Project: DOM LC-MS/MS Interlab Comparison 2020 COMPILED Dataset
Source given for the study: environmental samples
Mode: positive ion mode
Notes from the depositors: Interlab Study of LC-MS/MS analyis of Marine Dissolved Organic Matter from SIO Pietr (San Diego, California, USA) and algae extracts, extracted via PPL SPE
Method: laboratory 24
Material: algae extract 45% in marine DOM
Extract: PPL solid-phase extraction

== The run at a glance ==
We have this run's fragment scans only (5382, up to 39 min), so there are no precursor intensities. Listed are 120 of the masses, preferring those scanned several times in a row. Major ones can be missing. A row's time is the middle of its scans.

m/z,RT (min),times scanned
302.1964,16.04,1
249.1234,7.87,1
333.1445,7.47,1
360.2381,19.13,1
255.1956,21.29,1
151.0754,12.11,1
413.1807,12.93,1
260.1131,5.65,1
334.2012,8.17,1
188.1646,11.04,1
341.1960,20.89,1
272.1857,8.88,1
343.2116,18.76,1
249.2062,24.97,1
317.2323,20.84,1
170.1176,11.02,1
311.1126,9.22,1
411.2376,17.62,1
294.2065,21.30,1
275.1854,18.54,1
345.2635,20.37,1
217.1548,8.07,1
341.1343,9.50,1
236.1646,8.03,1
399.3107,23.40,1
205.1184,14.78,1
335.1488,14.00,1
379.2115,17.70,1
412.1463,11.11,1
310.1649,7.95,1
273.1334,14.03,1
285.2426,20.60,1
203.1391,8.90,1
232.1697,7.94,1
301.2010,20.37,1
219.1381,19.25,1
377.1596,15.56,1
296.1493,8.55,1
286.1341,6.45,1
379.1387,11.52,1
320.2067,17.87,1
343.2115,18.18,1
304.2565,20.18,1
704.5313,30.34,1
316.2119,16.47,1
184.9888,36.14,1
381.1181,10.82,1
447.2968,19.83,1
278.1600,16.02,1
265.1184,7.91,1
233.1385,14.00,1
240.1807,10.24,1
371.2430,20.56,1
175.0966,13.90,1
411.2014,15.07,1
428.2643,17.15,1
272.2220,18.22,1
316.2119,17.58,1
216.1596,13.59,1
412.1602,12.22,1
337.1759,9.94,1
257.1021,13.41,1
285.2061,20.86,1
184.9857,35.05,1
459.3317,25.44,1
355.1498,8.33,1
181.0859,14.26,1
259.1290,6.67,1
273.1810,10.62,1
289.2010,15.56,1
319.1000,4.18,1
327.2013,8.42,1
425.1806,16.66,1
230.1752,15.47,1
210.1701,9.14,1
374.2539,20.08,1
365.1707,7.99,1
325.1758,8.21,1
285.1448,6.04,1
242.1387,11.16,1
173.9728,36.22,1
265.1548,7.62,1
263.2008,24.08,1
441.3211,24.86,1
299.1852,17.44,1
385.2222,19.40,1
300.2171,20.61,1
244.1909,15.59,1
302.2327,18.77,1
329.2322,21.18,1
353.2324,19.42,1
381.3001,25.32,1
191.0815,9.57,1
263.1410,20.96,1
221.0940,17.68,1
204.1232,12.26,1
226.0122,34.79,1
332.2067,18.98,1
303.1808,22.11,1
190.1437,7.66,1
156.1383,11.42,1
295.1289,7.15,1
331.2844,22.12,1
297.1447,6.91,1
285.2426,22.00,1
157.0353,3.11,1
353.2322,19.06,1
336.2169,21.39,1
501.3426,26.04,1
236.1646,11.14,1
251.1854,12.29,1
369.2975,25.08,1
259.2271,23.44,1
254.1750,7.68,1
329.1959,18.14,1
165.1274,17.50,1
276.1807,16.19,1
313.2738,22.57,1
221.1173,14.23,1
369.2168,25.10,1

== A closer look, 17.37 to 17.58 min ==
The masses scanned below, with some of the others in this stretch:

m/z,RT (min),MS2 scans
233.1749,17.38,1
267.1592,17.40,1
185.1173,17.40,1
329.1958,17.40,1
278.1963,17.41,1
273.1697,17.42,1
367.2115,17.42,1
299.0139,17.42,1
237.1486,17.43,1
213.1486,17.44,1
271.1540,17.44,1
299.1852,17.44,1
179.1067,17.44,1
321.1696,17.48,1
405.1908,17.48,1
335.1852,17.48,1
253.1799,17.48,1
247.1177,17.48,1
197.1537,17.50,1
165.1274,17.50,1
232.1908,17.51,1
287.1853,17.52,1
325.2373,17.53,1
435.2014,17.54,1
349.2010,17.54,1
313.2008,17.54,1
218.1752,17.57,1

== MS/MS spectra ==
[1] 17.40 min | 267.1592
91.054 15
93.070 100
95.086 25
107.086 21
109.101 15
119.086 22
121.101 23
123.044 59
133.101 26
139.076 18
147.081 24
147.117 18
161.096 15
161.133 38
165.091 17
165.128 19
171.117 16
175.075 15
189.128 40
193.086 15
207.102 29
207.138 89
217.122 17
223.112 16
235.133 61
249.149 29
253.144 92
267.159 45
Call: Ion formula C15H23O4+; adduct and structure open. (p = 1.00).
Peak assignments:
- 267.159 = C15H23O4+ precursor
- 253.144 = C14H21O4+ (loss of CH2)
- 249.149 = C15H21O3+ (loss of H2O)
- 235.133 = C14H19O3+ (loss of CH4O)
- 217.122 = C14H17O2+
- 207.138 = C13H19O2+ (loss of C2H4O2)
- 207.102 = C12H15O3+ (loss of C3H8O)
- 193.086 = C11H13O3+ (loss of C4H10O)
- 189.128 = C13H17O+ (loss of C2H6O3)
- 171.117 = C13H15+
- 165.128 = C11H17O+ (loss of C4H6O3)
- 165.091 = C10H13O2+ (loss of C5H10O2)
- 161.133 = C12H17+ (loss of C3H6O4)
- 161.096 = C11H13O+ (loss of C4H10O3)
- 147.117 = C11H15+ (loss of C4H8O4)
- 147.081 = C10H11O+ (loss of C5H12O3)
- 139.076 = C8H11O2+ (loss of C7H12O2)
- 133.101 = C10H13+ (loss of C5H10O4)
- 123.044 = C7H7O2+ (loss of C8H16O2)
- 121.101 = C9H13+ (loss of C6H10O4)
- 119.086 = C9H11+ (loss of C6H12O4)
- 109.101 = C8H13+ (loss of C7H10O4)
- 107.086 = C8H11+ (loss of C7H12O4)
- 95.086 = C7H11+ (loss of C8H12O4)
- 93.070 = C7H9+ (loss of C8H14O4)
- 91.054 = C7H7+ (loss of C8H16O4)

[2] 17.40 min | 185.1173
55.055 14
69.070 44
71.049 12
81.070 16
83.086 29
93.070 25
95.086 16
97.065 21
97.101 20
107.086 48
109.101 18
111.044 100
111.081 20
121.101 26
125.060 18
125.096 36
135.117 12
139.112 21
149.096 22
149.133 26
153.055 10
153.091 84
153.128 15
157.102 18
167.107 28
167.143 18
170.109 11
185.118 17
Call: Likely formula C10H16O3 ([M+H]+, ion C10H17O3+). (p = 0.85).
Peak assignments:
- 185.118 = C10H17O3+ precursor
- 167.107 = C10H15O2+ (loss of H2O)
- 153.091 = C9H13O2+ (loss of CH4O)
- 149.096 = C10H13O+ (loss of 2 H2O)
- 139.112 = C9H15O+ (loss of CH2O2)
- 125.096 = C8H13O+ (loss of C2H4O2)
- 125.060 = C7H9O2+ (loss of C3H8O)
- 121.101 = C9H13+ (loss of CH2O2 + H2O)
- 111.081 = C7H11O+ (loss of C3H6O2)
- 111.044 = C6H7O2+ (loss of C4H10O)
- 109.101 = C8H13+ (loss of C2H4O3)
- 107.086 = C8H11+ (loss of C2H6O3)
- 97.101 = C7H13+ (loss of C3H4O3)
- 97.065 = C6H9O+ (loss of C4H8O2)
- 95.086 = C7H11+ (loss of C3H6O3)
- 93.070 = C7H9+ (loss of C3H8O3)
- 83.086 = C6H11+ (loss of C4H6O3)
- 81.070 = C6H9+ (loss of C4H8O3)
- 71.049 = C4H7O+ (loss of C6H10O2)
- 69.070 = C5H9+ (loss of C5H8O3)
- 55.055 = C4H7+ (loss of C6H10O3)

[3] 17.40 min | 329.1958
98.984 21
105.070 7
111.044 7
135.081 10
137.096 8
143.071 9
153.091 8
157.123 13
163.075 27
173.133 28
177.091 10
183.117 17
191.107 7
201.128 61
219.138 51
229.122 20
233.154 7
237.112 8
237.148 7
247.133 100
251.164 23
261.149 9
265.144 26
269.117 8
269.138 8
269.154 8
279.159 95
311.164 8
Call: Likely formula C17H28O6 ([M+H]+, ion C17H29O6+). (p = 0.91).
Peak assignments:
- 279.159 = C16H23O4+
- 269.138 = C14H21O5+ (loss of C3H8O)
- 265.144 = C15H21O4+
- 261.149 = C16H21O3+
- 251.164 = C15H23O3+ (loss of C2H6O3)
- 247.133 = C15H19O3+
- 237.148 = C14H21O3+ (loss of C3H8O3)
- 233.154 = C15H21O2+
- 229.122 = C15H17O2+
- 219.138 = C14H19O2+
- 201.128 = C14H17O+
- 183.117 = C14H15+
- 177.091 = C11H13O2+
- 173.133 = C13H17+
- 163.075 = C10H11O2+
- 157.123 = C9H17O2+ (loss of C8H12O4)
- 153.091 = C9H13O2+ (loss of C8H16O4)
- 143.071 = C7H11O3+ (loss of C10H18O3)
- 137.096 = C9H13O+ (loss of C8H16O5)
- 135.081 = C9H11O+ (loss of C8H18O5)
- 111.044 = C6H7O2+
- 105.070 = C8H9+

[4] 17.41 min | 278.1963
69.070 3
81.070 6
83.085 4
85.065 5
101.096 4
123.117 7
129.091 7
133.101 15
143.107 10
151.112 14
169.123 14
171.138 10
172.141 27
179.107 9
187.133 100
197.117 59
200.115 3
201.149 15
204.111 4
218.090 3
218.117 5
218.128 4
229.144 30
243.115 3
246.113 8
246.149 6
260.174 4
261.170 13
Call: Likely formula C13H24O5 ([M+NH4]+, ion C13H28NO5+). (p = 0.98).
Peak assignments:
- 261.170 = C13H25O5+ (loss of NH3)
- 229.144 = C12H21O4+
- 201.149 = C11H21O3+ (loss of C2H7NO2)
- 197.117 = C11H17O3+
- 187.133 = C10H19O3+ (loss of C3H9NO2)
- 179.107 = C11H15O2+
- 171.138 = C10H19O2+ (loss of C3H9NO3)
- 169.123 = C10H17O2+
- 151.112 = C10H15O+
- 143.107 = C8H15O2+ (loss of C5H13NO3)
- 133.101 = C10H13+
- 129.091 = C7H13O2+ (loss of C6H15NO3)
- 123.117 = C9H15+
- 85.065 = C5H9O+ (loss of C8H19NO4)
- 83.085 = C6H11+ (loss of C7H17NO5)
- 81.070 = C6H9+

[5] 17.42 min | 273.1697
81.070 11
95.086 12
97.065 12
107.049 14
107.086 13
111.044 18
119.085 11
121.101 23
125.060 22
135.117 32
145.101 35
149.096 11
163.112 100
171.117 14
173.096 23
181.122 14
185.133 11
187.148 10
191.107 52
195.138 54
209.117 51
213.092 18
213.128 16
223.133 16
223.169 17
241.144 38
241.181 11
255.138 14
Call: Likely formula C14H24O5 ([M+H]+, ion C14H25O5+). (p = 0.92).
Peak assignments:
- 241.144 = C13H21O4+ (loss of CH4O)
- 223.133 = C13H19O3+
- 209.117 = C12H17O3+
- 195.138 = C12H19O2+ (loss of C2H6O3)
- 191.107 = C12H15O2+
- 181.122 = C11H17O2+ (loss of C3H8O3)
- 173.096 = C12H13O+
- 171.117 = C13H15+
- 163.112 = C11H15O+
- 149.096 = C10H13O+
- 145.101 = C11H13+
- 135.117 = C10H15+ (loss of C4H10O5)
- 125.060 = C7H9O2+ (loss of C7H16O3)
- 121.101 = C9H13+ (loss of C5H12O5)
- 119.085 = C9H11+
- 111.044 = C6H7O2+ (loss of C8H18O3)
- 107.086 = C8H11+ (loss of C6H14O5)
- 107.049 = C7H7O+
- 97.065 = C6H9O+ (loss of C8H16O4)
- 95.086 = C7H11+ (loss of C7H14O5)
- 81.070 = C6H9+ (loss of C8H16O5)

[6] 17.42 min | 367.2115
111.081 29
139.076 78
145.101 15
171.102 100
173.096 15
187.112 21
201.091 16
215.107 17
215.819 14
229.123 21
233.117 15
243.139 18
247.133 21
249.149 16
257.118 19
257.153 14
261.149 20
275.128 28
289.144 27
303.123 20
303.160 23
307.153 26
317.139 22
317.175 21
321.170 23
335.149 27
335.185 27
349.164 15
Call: Ion formula probably C20H31O6+. (p = 0.89).
Peak assignments:
- 335.185 = C19H27O5+ (loss of CH4O)
- 321.170 = C18H25O5+ (loss of C2H6O)
- 317.175 = C19H25O4+
- 307.153 = C17H23O5+ (loss of C3H8O)
- 303.160 = C18H23O4+
- 289.144 = C17H21O4+
- 261.149 = C16H21O3+ (loss of C4H10O3)
- 257.153 = C17H21O2+
- 249.149 = C15H21O3+ (loss of C5H10O3)
- 247.133 = C15H19O3+ (loss of C5H12O3)
- 233.117 = C14H17O3+ (loss of C6H14O3)
- 201.091 = C13H13O2+
- 187.112 = C13H15O+ (loss of C7H16O5)
- 173.096 = C12H13O+ (loss of C8H18O5)
- 171.102 = C9H15O3+ (loss of C11H16O3)
- 145.101 = C11H13+
- 139.076 = C8H11O2+
- 111.081 = C7H11O+

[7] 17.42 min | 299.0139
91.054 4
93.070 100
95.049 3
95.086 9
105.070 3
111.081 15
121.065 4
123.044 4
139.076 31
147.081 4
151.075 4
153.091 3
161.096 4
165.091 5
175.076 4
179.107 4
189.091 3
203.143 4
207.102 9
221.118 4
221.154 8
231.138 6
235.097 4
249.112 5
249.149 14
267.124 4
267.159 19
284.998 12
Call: Candidate ion formulas, none certain: C10H12BrN4O2+, score 0.66. Top candidate: [M+H]+ of C10H11BrN4O2. Assuming C10H12BrN4O2+: assigned ions: 284.998 C9H10BrN4O2+, 139.076 C8H11O2+, 111.081 C7H11O+, 95.086 C7H11+, 93.070 C7H9+. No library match.

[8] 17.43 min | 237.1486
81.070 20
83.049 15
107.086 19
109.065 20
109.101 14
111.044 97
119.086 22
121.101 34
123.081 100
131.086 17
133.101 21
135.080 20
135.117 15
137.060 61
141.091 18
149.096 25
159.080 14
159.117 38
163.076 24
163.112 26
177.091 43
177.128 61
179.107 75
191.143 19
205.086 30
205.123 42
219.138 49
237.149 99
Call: Likely formula C14H20O3 ([M+H]+, ion C14H21O3+). (p = 0.85).
Peak assignments:
- 237.149 = C14H21O3+ precursor
- 219.138 = C14H19O2+ (loss of H2O)
- 205.123 = C13H17O2+ (loss of CH4O)
- 191.143 = C13H19O+ (loss of CH2O2)
- 179.107 = C11H15O2+ (loss of C3H6O)
- 177.128 = C12H17O+ (loss of C2H4O2)
- 177.091 = C11H13O2+ (loss of C3H8O)
- 163.112 = C11H15O+ (loss of C3H6O2)
- 163.076 = C10H11O2+ (loss of C4H10O)
- 159.117 = C12H15+ (loss of C2H6O3)
- 159.080 = C11H11O+
- 149.096 = C10H13O+ (loss of C4H8O2)
- 141.091 = C8H13O2+ (loss of C6H8O)
- 137.060 = C8H9O2+ (loss of C6H12O)
- 135.117 = C10H15+ (loss of C4H6O3)
- 135.080 = C9H11O+ (loss of C5H10O2)
- 133.101 = C10H13+ (loss of C4H8O3)
- 131.086 = C10H11+ (loss of C4H10O3)
- 123.081 = C8H11O+ (loss of C6H10O2)
- 121.101 = C9H13+ (loss of C5H8O3)
- 119.086 = C9H11+ (loss of C5H10O3)
- 111.044 = C6H7O2+ (loss of C8H14O)
- 109.101 = C8H13+ (loss of C6H8O3)
- 109.065 = C7H9O+ (loss of C7H12O2)
- 107.086 = C8H11+ (loss of C6H10O3)
- 83.049 = C5H7O+ (loss of C9H14O2)
- 81.070 = C6H9+ (loss of C8H12O3)

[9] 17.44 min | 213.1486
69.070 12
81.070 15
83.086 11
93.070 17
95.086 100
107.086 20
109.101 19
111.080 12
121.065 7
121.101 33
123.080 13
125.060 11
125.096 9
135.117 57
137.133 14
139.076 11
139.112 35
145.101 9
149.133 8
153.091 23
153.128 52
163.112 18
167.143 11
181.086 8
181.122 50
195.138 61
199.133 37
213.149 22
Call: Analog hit: Methyl jasmonate | CCC=CCC1C(=O)CCC1CC(=O)OC | [M+H]+ | delta -12.0000 | -C. Formula C12H20O3, [M+H]+. The formula is firmer than the structure.
Peak assignments:
- 213.149 = C12H21O3+ precursor
- 195.138 = C12H19O2+ (loss of H2O)
- 181.122 = C11H17O2+ (loss of CH4O)
- 163.112 = C11H15O+
- 153.128 = C10H17O+ (loss of C2H4O2)
- 153.091 = C9H13O2+ (loss of C3H8O)
- 149.133 = C11H17+ (loss of CH2O2 + H2O)
- 139.112 = C9H15O+ (loss of C3H6O2)
- 139.076 = C8H11O2+ (loss of C4H10O)
- 137.133 = C10H17+ (loss of C2H4O3)
- 135.117 = C10H15+ (loss of C2H6O3)
- 125.060 = C7H9O2+ (loss of C5H12O)
- 123.080 = C8H11O+ (loss of C4H10O2)
- 121.101 = C9H13+ (loss of C3H8O3)
- 111.080 = C7H11O+ (loss of C5H10O2)
- 109.101 = C8H13+ (loss of C4H8O3)
- 107.086 = C8H11+ (loss of C4H10O3)
- 95.086 = C7H11+ (loss of C5H10O3)
- 93.070 = C7H9+ (loss of C5H12O3)
- 83.086 = C6H11+ (loss of C6H10O3)
- 81.070 = C6H9+ (loss of C6H12O3)
- 69.070 = C5H9+ (loss of C7H12O3)

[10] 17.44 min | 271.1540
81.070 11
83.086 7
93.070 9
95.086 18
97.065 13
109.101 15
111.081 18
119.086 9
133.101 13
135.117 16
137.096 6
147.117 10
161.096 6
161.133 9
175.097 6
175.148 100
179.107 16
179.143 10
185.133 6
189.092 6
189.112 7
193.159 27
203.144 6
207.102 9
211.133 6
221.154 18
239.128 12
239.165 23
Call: Ion formula C14H23O5+; adduct and structure open. (p = 0.95).
Peak assignments:
- 239.128 = C13H19O4+ (loss of CH4O)
- 211.133 = C12H19O3+ (loss of C2H4O2)
- 207.102 = C12H15O3+
- 193.159 = C13H21O+ (loss of CH2O4)
- 189.112 = C9H17O4+ (loss of C5H6O)
- 189.092 = C12H13O2+
- 179.143 = C12H19O+ (loss of C2H4O4)
- 179.107 = C11H15O2+ (loss of C3H8O3)
- 175.148 = C13H19+ (loss of CH4O5)
- 175.097 = C8H15O4+ (loss of C6H8O)
- 161.133 = C12H17+ (loss of C2H6O5)
- 161.096 = C11H13O+
- 147.117 = C11H15+ (loss of C3H8O5)
- 137.096 = C9H13O+ (loss of C5H10O4)
- 135.117 = C10H15+ (loss of C4H8O5)
- 133.101 = C10H13+ (loss of C4H10O5)
- 119.086 = C9H11+ (loss of C5H12O5)
- 111.081 = C7H11O+ (loss of C7H12O4)
- 109.101 = C8H13+ (loss of C6H10O5)
- 97.065 = C6H9O+ (loss of C8H14O4)
- 95.086 = C7H11+ (loss of C7H12O5)
- 93.070 = C7H9+ (loss of C7H14O5)
- 83.086 = C6H11+ (loss of C8H12O5)
- 81.070 = C6H9+ (loss of C8H14O5)

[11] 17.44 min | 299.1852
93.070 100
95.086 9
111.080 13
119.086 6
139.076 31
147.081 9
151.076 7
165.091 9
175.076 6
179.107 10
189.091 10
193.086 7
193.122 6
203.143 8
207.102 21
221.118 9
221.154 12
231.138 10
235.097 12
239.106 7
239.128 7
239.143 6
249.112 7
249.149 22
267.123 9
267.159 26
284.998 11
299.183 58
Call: Neutral losses: CH4O to 267.159. Candidate ion formulas, none certain: C16H27O5+, score 0.85. Top candidate: [M+H]+ of C16H26O5. Assuming C16H27O5+: assigned ions: 267.159 C15H23O4+, 249.149 C15H21O3+, 239.128 C13H19O4+, 231.138 C15H19O2+, 221.154 C14H21O2+, 221.118 C13H17O3+, 203.143 C14H19O+, 193.122 C12H17O2+, 179.107 C11H15O2+, 165.091 C10H13O2+, 151.076 C9H11O2+, 147.081 C10H11O+, 139.076 C8H11O2+, 119.086 C9H11+, 111.080 C7H11O+, 95.086 C7H11+, 93.070 C7H9+. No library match.

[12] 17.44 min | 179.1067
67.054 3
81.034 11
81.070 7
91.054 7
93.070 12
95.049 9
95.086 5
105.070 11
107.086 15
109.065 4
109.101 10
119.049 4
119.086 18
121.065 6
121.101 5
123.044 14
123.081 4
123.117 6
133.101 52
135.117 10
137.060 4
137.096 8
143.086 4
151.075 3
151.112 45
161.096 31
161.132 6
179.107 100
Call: Ion formula C11H15O2+; adduct and structure open. (p = 1.00).
Peak assignments:
- 179.107 = C11H15O2+ precursor
- 161.096 = C11H13O+ (loss of H2O)
- 151.112 = C10H15O+ (loss of CO)
- 151.075 = C9H11O2+ (loss of C2H4)
- 143.086 = C11H11+ (loss of 2 H2O)
- 137.096 = C9H13O+ (loss of C2H2O)
- 137.060 = C8H9O2+ (loss of C3H6)
- 135.117 = C10H15+ (loss of CO2)
- 133.101 = C10H13+ (loss of CH2O2)
- 123.117 = C9H15+ (loss of C2O2)
- 123.081 = C8H11O+ (loss of C3H4O)
- 123.044 = C7H7O2+ (loss of C4H8)
- 121.101 = C9H13+ (loss of C2H2O2)
- 121.065 = C8H9O+ (loss of C3H6O)
- 119.086 = C9H11+ (loss of C2H4O2)
- 119.049 = C8H7O+ (loss of C3H8O)
- 109.101 = C8H13+ (loss of C3H2O2)
- 109.065 = C7H9O+ (loss of C4H6O)
- 107.086 = C8H11+ (loss of C3H4O2)
- 105.070 = C8H9+ (loss of C3H6O2)
- 95.086 = C7H11+ (loss of C4H4O2)
- 95.049 = C6H7O+ (loss of C5H8O)
- 93.070 = C7H9+ (loss of C4H6O2)
- 91.054 = C7H7+ (loss of C4H8O2)
- 81.070 = C6H9+ (loss of C5H6O2)
- 81.034 = C5H5O+ (loss of C6H10O)
- 67.054 = C5H7+ (loss of C6H8O2)

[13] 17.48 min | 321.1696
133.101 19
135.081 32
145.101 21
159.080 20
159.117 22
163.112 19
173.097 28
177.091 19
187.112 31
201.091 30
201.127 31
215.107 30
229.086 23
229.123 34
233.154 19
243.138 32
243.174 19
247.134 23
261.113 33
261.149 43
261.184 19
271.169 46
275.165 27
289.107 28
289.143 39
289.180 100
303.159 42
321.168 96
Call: Ion formula C18H25O5+; adduct and structure open. (p = 0.99).
Peak assignments:
- 321.168 = C18H25O5+ precursor
- 303.159 = C18H23O4+ (loss of H2O)
- 289.143 = C17H21O4+ (loss of CH4O)
- 275.165 = C17H23O3+ (loss of CH2O2)
- 261.149 = C16H21O3+ (loss of C2H4O2)
- 261.113 = C15H17O4+ (loss of C3H8O)
- 247.134 = C15H19O3+ (loss of C3H6O2)
- 243.174 = C17H23O+ (loss of CH2O4)
- 243.138 = C16H19O2+ (loss of C2H6O3)
- 233.154 = C15H21O2+ (loss of C3H4O3)
- 229.123 = C15H17O2+ (loss of C3H8O3)
- 215.107 = C14H15O2+ (loss of C4H10O3)
- 201.127 = C14H17O+ (loss of C4H8O4)
- 201.091 = C13H13O2+ (loss of C5H12O3)
- 187.112 = C13H15O+ (loss of C5H10O4)
- 177.091 = C11H13O2+ (loss of C7H12O3)
- 173.097 = C12H13O+ (loss of C6H12O4)
- 163.112 = C11H15O+ (loss of C7H10O4)
- 159.117 = C12H15+ (loss of C6H10O5)
- 159.080 = C11H11O+ (loss of C7H14O4)
- 145.101 = C11H13+ (loss of C7H12O5)
- 135.081 = C9H11O+ (loss of C9H14O4)
- 133.101 = C10H13+ (loss of C8H12O5)

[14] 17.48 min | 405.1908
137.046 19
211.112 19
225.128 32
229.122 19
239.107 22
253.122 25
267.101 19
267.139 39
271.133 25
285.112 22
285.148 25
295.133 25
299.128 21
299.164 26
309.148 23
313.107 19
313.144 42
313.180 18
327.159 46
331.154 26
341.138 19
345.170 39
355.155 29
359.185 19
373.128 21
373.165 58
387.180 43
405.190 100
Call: Likely formula C22H28O7 ([M+H]+, ion C22H29O7+). (p = 0.88).
Peak assignments:
- 405.190 = C22H29O7+ precursor
- 387.180 = C22H27O6+ (loss of H2O)
- 373.165 = C21H25O6+ (loss of CH4O)
- 359.185 = C21H27O5+ (loss of CH2O2)
- 355.155 = C21H23O5+
- 345.170 = C20H25O5+ (loss of C2H4O2)
- 341.138 = C20H21O5+
- 331.154 = C19H23O5+ (loss of C3H6O2)
- 327.159 = C20H23O4+ (loss of C2H6O3)
- 313.180 = C20H25O3+ (loss of C2H4O4)
- 313.144 = C19H21O4+ (loss of C3H8O3)
- 309.148 = C20H21O3+
- 299.164 = C19H23O3+ (loss of C3H6O4)
- 299.128 = C18H19O4+ (loss of C4H10O3)
- 295.133 = C19H19O3+
- 285.148 = C18H21O3+ (loss of C4H8O4)
- 285.112 = C17H17O4+ (loss of C5H12O3)
- 271.133 = C17H19O3+ (loss of C5H10O4)
- 267.139 = C18H19O2+ (loss of C4H10O5)
- 253.122 = C17H17O2+ (loss of C5H12O5)
- 239.107 = C16H15O2+ (loss of C6H14O5)
- 229.122 = C15H17O2+ (loss of C7H12O5)
- 225.128 = C16H17O+ (loss of C6H12O6)
- 211.112 = C15H15O+ (loss of C7H14O6)

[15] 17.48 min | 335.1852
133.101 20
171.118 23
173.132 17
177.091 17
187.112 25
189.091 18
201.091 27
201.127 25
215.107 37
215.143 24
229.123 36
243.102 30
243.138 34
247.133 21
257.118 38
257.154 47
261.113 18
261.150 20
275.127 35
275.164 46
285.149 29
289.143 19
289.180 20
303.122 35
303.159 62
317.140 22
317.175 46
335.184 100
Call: Ion formula C19H27O5+; adduct and structure open. (p = 1.00).
Peak assignments:
- 335.184 = C19H27O5+ precursor
- 317.175 = C19H25O4+ (loss of H2O)
- 303.159 = C18H23O4+ (loss of CH4O)
- 289.180 = C18H25O3+ (loss of CH2O2)
- 289.143 = C17H21O4+ (loss of C2H6O)
- 285.149 = C18H21O3+
- 275.164 = C17H23O3+ (loss of C2H4O2)
- 275.127 = C16H19O4+ (loss of C3H8O)
- 261.150 = C16H21O3+ (loss of C3H6O2)
- 261.113 = C15H17O4+ (loss of C4H10O)
- 257.154 = C17H21O2+ (loss of C2H6O3)
- 257.118 = C16H17O3+
- 247.133 = C15H19O3+ (loss of C4H8O2)
- 243.138 = C16H19O2+ (loss of C3H8O3)
- 229.123 = C15H17O2+ (loss of C4H10O3)
- 215.143 = C15H19O+ (loss of C4H8O4)
- 215.107 = C14H15O2+ (loss of C5H12O3)
- 201.127 = C14H17O+ (loss of C5H10O4)
- 201.091 = C13H13O2+ (loss of C6H14O3)
- 189.091 = C12H13O2+ (loss of C7H14O3)
- 187.112 = C13H15O+ (loss of C6H12O4)
- 177.091 = C11H13O2+ (loss of C8H14O3)
- 173.132 = C13H17+ (loss of C6H10O5)
- 171.118 = C13H15+ (loss of C6H12O5)
- 133.101 = C10H13+

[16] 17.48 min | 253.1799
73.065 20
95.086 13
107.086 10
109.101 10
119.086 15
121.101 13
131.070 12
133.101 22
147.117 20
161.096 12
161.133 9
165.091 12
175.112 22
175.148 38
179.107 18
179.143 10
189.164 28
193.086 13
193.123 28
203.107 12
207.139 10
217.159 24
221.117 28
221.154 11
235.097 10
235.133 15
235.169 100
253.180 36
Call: Likely formula C15H24O3 ([M+H]+, ion C15H25O3+). (p = 0.83).
Peak assignments:
- 253.180 = C15H25O3+ precursor
- 235.169 = C15H23O2+ (loss of H2O)
- 221.154 = C14H21O2+ (loss of CH4O)
- 217.159 = C15H21O+ (loss of 2 H2O)
- 207.139 = C13H19O2+ (loss of C2H6O)
- 193.123 = C12H17O2+ (loss of C3H8O)
- 189.164 = C14H21+ (loss of CH2O2 + H2O)
- 179.143 = C12H19O+ (loss of C3H6O2)
- 179.107 = C11H15O2+ (loss of C4H10O)
- 175.148 = C13H19+ (loss of C2H6O3)
- 175.112 = C12H15O+
- 165.091 = C10H13O2+ (loss of C5H12O)
- 161.133 = C12H17+ (loss of C3H8O3)
- 147.117 = C11H15+ (loss of C4H10O3)
- 133.101 = C10H13+ (loss of C5H12O3)
- 131.070 = C6H11O3+ (loss of C9H14)
- 121.101 = C9H13+ (loss of C6H12O3)
- 119.086 = C9H11+ (loss of C6H14O3)
- 109.101 = C8H13+ (loss of C7H12O3)
- 107.086 = C8H11+ (loss of C7H14O3)
- 95.086 = C7H11+ (loss of C8H14O3)
- 73.065 = C4H9O+ (loss of C11H16O2)

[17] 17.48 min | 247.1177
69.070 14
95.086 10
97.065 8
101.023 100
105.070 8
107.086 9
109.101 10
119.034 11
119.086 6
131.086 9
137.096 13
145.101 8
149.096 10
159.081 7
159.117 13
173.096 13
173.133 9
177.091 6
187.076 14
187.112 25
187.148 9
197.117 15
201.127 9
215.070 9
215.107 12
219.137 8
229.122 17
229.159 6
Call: Likely formula C11H18O6 ([M+H]+, ion C11H19O6+). (p = 0.91).
Peak assignments:
- 149.096 = C10H13O+
- 137.096 = C9H13O+ (loss of C2H6O5)
- 131.086 = C10H11+
- 119.086 = C9H11+
- 119.034 = C4H7O4+ (loss of C7H12O2)
- 109.101 = C8H13+ (loss of C3H6O6)
- 107.086 = C8H11+ (loss of C3H8O6)
- 105.070 = C8H9+
- 101.023 = C4H5O3+ (loss of C7H14O3)
- 97.065 = C6H9O+ (loss of C5H10O5)
- 95.086 = C7H11+ (loss of C4H8O6)
- 69.070 = C5H9+ (loss of C6H10O6)

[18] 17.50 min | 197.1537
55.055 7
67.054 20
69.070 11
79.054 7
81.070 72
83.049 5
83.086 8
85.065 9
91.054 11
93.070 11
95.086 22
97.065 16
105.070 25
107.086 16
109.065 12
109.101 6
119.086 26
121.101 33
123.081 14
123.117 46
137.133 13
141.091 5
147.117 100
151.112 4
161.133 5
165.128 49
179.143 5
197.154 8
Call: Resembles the [M+H]+ spectrum of FA 12:2;O2 (m/z 229.1434); the precursor differs by -O2. Ion C12H21O2+, neutral C12H20O2. Probably two oxygens fewer; the site is not known.
Peak assignments:
- 197.154 = C12H21O2+ precursor
- 165.128 = C11H17O+ (loss of CH4O)
- 161.133 = C12H17+ (loss of 2 H2O)
- 147.117 = C11H15+
- 141.091 = C8H13O2+ (loss of C4H8)
- 137.133 = C10H17+ (loss of C2H4O2)
- 123.117 = C9H15+ (loss of C3H6O2)
- 123.081 = C8H11O+ (loss of C4H10O)
- 121.101 = C9H13+ (loss of C3H8O2)
- 119.086 = C9H11+
- 109.101 = C8H13+ (loss of C4H8O2)
- 109.065 = C7H9O+ (loss of C5H12O)
- 107.086 = C8H11+ (loss of C4H10O2)
- 105.070 = C8H9+
- 97.065 = C6H9O+ (loss of C6H12O)
- 95.086 = C7H11+ (loss of C5H10O2)
- 93.070 = C7H9+ (loss of C5H12O2)
- 91.054 = C7H7+
- 85.065 = C5H9O+ (loss of C7H12O)
- 83.086 = C6H11+ (loss of C6H10O2)
- 83.049 = C5H7O+ (loss of C7H14O)
- 81.070 = C6H9+ (loss of C6H12O2)
- 79.054 = C6H7+ (loss of C6H14O2)
- 69.070 = C5H9+ (loss of C7H12O2)
- 67.054 = C5H7+ (loss of C7H14O2)
- 55.055 = C4H7+ (loss of C8H14O2)

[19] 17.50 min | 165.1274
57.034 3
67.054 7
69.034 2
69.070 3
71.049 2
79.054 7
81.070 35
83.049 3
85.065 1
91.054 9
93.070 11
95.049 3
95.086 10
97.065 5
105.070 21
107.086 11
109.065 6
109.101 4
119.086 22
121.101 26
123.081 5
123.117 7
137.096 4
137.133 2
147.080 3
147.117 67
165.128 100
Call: Ion formula C11H17O+; adduct and structure open. (p = 1.00).
Peak assignments:
- 165.128 = C11H17O+ precursor
- 147.117 = C11H15+ (loss of H2O)
- 137.096 = C9H13O+ (loss of C2H4)
- 123.117 = C9H15+ (loss of C2H2O)
- 123.081 = C8H11O+ (loss of C3H6)
- 121.101 = C9H13+ (loss of C2H4O)
- 119.086 = C9H11+ (loss of C2H6O)
- 109.101 = C8H13+ (loss of C3H4O)
- 109.065 = C7H9O+ (loss of C4H8)
- 107.086 = C8H11+ (loss of C3H6O)
- 105.070 = C8H9+ (loss of C3H8O)
- 97.065 = C6H9O+ (loss of C5H8)
- 95.086 = C7H11+ (loss of C4H6O)
- 95.049 = C6H7O+ (loss of C5H10)
- 93.070 = C7H9+ (loss of C4H8O)
- 91.054 = C7H7+ (loss of C4H10O)
- 83.049 = C5H7O+ (loss of C6H10)
- 81.070 = C6H9+ (loss of C5H8O)
- 79.054 = C6H7+ (loss of C5H10O)
- 67.054 = C5H7+ (loss of C6H10O)
- 57.034 = C3H5O+ (loss of C8H12)

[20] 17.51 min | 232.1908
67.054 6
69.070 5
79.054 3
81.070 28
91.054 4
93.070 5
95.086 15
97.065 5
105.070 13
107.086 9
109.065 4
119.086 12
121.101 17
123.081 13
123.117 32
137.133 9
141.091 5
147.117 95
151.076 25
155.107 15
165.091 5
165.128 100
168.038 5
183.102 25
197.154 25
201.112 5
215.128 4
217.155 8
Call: Likely formula C12H22O3 ([M+NH4]+, ion C12H26NO3+). (p = 0.98).
Peak assignments:
- 197.154 = C12H21O2+ (loss of H2O + NH3)
- 165.128 = C11H17O+
- 155.107 = C9H15O2+
- 147.117 = C11H15+
- 137.133 = C10H17+
- 123.117 = C9H15+
- 123.081 = C8H11O+
- 121.101 = C9H13+
- 119.086 = C9H11+
- 109.065 = C7H9O+
- 107.086 = C8H11+
- 105.070 = C8H9+
- 97.065 = C6H9O+
- 95.086 = C7H11+
- 93.070 = C7H9+
- 81.070 = C6H9+
- 69.070 = C5H9+ (loss of C7H17NO3)
- 67.054 = C5H7+

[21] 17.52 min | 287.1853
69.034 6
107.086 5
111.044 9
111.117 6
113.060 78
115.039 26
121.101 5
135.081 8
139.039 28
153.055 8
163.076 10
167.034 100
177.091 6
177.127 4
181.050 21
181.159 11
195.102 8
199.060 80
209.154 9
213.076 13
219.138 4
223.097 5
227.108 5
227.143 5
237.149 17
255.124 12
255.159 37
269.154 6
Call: Ion formula C15H27O5+; adduct and structure open. A better scan would help confirm this.

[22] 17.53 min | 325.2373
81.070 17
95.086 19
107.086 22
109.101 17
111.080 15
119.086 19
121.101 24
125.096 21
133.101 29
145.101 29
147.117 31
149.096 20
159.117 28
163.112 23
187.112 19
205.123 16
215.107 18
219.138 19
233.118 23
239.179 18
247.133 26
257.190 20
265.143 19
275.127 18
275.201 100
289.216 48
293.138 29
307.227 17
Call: Ion formula C19H33O4+; adduct and structure open. (p = 1.00).
Peak assignments:
- 307.227 = C19H31O3+ (loss of H2O)
- 289.216 = C19H29O2+ (loss of 2 H2O)
- 275.201 = C18H27O2+
- 257.190 = C18H25O+
- 239.179 = C18H23+
- 163.112 = C11H15O+ (loss of C8H18O3)
- 159.117 = C12H15+
- 149.096 = C10H13O+ (loss of C9H20O3)
- 147.117 = C11H15+ (loss of C8H18O4)
- 145.101 = C11H13+
- 133.101 = C10H13+ (loss of C9H20O4)
- 125.096 = C8H13O+
- 121.101 = C9H13+
- 119.086 = C9H11+
- 111.080 = C7H11O+
- 109.101 = C8H13+
- 107.086 = C8H11+
- 95.086 = C7H11+
- 81.070 = C6H9+

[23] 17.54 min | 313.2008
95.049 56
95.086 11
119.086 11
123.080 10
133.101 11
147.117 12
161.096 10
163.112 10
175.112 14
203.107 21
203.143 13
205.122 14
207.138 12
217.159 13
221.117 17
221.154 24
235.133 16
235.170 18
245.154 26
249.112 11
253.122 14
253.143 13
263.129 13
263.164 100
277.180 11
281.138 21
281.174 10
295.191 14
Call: Likely formula C17H28O5 ([M+H]+, ion C17H29O5+). (p = 0.85).
Peak assignments:
- 295.191 = C17H27O4+ (loss of H2O)
- 277.180 = C17H25O3+ (loss of 2 H2O)
- 263.164 = C16H23O3+
- 253.143 = C14H21O4+ (loss of C3H8O)
- 245.154 = C16H21O2+
- 235.170 = C15H23O2+ (loss of C2H6O3)
- 235.133 = C14H19O3+
- 221.154 = C14H21O2+ (loss of C3H8O3)
- 217.159 = C15H21O+
- 207.138 = C13H19O2+ (loss of C4H10O3)
- 203.143 = C14H19O+
- 163.112 = C11H15O+ (loss of C6H14O4)
- 161.096 = C11H13O+
- 147.117 = C11H15+ (loss of C6H14O5)
- 133.101 = C10H13+ (loss of C7H16O5)
- 123.080 = C8H11O+ (loss of C9H18O4)
- 119.086 = C9H11+ (loss of C8H18O5)
- 95.086 = C7H11+
- 95.049 = C6H7O+

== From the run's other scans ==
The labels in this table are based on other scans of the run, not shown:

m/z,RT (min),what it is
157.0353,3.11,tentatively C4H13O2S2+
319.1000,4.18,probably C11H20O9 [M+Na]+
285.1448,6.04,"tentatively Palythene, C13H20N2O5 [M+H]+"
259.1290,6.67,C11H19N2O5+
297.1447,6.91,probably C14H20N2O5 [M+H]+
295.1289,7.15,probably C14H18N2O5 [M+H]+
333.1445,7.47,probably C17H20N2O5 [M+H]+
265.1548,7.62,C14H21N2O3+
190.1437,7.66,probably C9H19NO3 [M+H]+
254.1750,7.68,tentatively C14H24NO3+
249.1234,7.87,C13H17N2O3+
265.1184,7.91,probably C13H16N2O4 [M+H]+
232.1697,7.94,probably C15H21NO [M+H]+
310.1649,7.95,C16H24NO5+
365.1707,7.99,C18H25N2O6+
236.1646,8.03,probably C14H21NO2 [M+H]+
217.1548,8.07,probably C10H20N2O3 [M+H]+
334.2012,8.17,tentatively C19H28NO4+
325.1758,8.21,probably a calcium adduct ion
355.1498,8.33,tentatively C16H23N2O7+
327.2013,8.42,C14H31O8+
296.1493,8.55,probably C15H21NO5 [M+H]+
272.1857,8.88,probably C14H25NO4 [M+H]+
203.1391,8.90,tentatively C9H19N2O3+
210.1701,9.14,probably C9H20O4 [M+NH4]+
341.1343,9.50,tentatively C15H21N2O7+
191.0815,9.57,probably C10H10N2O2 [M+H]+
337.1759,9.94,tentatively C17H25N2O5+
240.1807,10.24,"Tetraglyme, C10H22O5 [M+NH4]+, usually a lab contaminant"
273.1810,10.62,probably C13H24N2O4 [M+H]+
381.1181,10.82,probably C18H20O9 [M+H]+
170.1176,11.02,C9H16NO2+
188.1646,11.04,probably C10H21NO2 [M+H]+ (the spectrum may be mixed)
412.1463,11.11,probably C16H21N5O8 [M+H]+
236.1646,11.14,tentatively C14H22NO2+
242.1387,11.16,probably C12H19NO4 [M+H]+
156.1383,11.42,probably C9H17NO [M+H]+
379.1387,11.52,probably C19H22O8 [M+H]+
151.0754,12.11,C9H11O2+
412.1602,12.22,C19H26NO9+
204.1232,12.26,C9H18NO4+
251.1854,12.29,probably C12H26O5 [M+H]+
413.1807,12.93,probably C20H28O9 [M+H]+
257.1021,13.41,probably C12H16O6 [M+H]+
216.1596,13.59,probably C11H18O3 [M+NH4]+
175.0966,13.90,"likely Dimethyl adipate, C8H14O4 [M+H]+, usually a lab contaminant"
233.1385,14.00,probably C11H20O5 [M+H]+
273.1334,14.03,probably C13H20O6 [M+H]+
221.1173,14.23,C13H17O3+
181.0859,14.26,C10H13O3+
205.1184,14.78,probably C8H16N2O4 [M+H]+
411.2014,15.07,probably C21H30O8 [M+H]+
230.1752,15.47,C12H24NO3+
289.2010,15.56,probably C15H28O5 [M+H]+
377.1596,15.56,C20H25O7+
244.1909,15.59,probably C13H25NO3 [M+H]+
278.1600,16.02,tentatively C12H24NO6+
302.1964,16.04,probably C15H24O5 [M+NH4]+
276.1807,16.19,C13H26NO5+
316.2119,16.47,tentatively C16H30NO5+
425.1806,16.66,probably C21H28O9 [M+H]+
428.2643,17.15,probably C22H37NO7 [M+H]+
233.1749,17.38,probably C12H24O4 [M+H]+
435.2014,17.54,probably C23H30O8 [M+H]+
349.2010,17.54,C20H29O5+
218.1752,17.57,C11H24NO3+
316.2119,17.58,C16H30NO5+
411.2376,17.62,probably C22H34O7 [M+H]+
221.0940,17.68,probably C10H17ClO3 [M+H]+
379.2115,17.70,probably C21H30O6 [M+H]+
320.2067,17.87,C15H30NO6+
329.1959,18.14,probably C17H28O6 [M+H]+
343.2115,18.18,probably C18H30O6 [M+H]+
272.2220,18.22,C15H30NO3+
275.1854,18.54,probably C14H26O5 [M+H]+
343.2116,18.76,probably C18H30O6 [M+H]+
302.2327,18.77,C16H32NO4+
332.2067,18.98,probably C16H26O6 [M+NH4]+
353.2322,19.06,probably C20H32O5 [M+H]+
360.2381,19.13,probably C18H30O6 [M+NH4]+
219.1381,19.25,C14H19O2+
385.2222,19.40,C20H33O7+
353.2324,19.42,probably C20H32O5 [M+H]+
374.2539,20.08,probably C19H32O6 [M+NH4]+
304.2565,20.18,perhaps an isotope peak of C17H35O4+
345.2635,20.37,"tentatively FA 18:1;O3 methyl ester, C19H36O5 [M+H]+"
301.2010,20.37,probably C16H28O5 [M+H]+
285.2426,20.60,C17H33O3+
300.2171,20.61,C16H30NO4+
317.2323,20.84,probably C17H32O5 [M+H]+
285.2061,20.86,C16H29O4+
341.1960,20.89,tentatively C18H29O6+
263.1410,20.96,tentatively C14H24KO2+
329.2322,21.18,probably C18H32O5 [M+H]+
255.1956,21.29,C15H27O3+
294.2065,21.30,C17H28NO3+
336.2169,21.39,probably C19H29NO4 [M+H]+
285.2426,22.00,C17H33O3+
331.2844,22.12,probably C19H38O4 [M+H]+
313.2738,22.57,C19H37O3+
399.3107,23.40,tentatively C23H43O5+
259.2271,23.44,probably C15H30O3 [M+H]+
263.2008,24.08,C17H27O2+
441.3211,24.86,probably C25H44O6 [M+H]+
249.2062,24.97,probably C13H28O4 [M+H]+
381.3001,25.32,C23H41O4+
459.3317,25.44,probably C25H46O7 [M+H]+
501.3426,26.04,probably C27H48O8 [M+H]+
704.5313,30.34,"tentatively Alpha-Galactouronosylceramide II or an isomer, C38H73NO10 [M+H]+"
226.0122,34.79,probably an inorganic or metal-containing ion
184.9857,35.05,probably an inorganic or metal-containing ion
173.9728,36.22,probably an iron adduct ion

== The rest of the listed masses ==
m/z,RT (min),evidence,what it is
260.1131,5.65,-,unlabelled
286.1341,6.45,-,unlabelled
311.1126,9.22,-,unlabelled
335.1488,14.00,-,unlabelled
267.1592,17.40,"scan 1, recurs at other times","C15H23O4+ (perhaps background, or a peak's tail)"
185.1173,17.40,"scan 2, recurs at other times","probably C10H16O3 [M+H]+ (perhaps background, or a peak's tail)"
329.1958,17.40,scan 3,probably C17H28O6 [M+H]+
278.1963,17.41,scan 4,probably C13H24O5 [M+NH4]+
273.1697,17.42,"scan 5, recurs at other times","probably C14H24O5 [M+H]+ (perhaps background, or a peak's tail)"
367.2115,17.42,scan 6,tentatively C20H31O6+
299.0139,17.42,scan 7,unlabelled
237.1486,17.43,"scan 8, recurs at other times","probably C14H20O3 [M+H]+ (perhaps background, or a peak's tail)"
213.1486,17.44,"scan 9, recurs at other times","probably C12H20O3 [M+H]+ (perhaps background, or a peak's tail)"
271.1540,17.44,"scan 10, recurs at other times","C14H23O5+ (perhaps background, or a peak's tail)"
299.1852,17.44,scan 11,unlabelled
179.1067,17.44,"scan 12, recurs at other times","C11H15O2+ (perhaps background, or a peak's tail)"
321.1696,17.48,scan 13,C18H25O5+
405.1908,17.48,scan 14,probably C22H28O7 [M+H]+
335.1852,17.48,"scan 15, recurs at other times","C19H27O5+ (perhaps background, or a peak's tail)"
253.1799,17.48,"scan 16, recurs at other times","probably C15H24O3 [M+H]+ (perhaps background, or a peak's tail)"
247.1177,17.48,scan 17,probably C11H18O6 [M+H]+
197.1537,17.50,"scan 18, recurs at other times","probably C12H20O2 [M+H]+ (perhaps background, or a peak's tail)"
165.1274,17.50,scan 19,C11H17O+
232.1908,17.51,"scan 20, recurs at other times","probably C12H22O3 [M+NH4]+ (perhaps background, or a peak's tail)"
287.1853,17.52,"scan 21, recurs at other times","probably C15H27O5+ (perhaps background, or a peak's tail)"
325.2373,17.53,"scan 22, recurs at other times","C19H33O4+ (perhaps background, or a peak's tail)"
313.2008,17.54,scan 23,probably C17H28O5 [M+H]+
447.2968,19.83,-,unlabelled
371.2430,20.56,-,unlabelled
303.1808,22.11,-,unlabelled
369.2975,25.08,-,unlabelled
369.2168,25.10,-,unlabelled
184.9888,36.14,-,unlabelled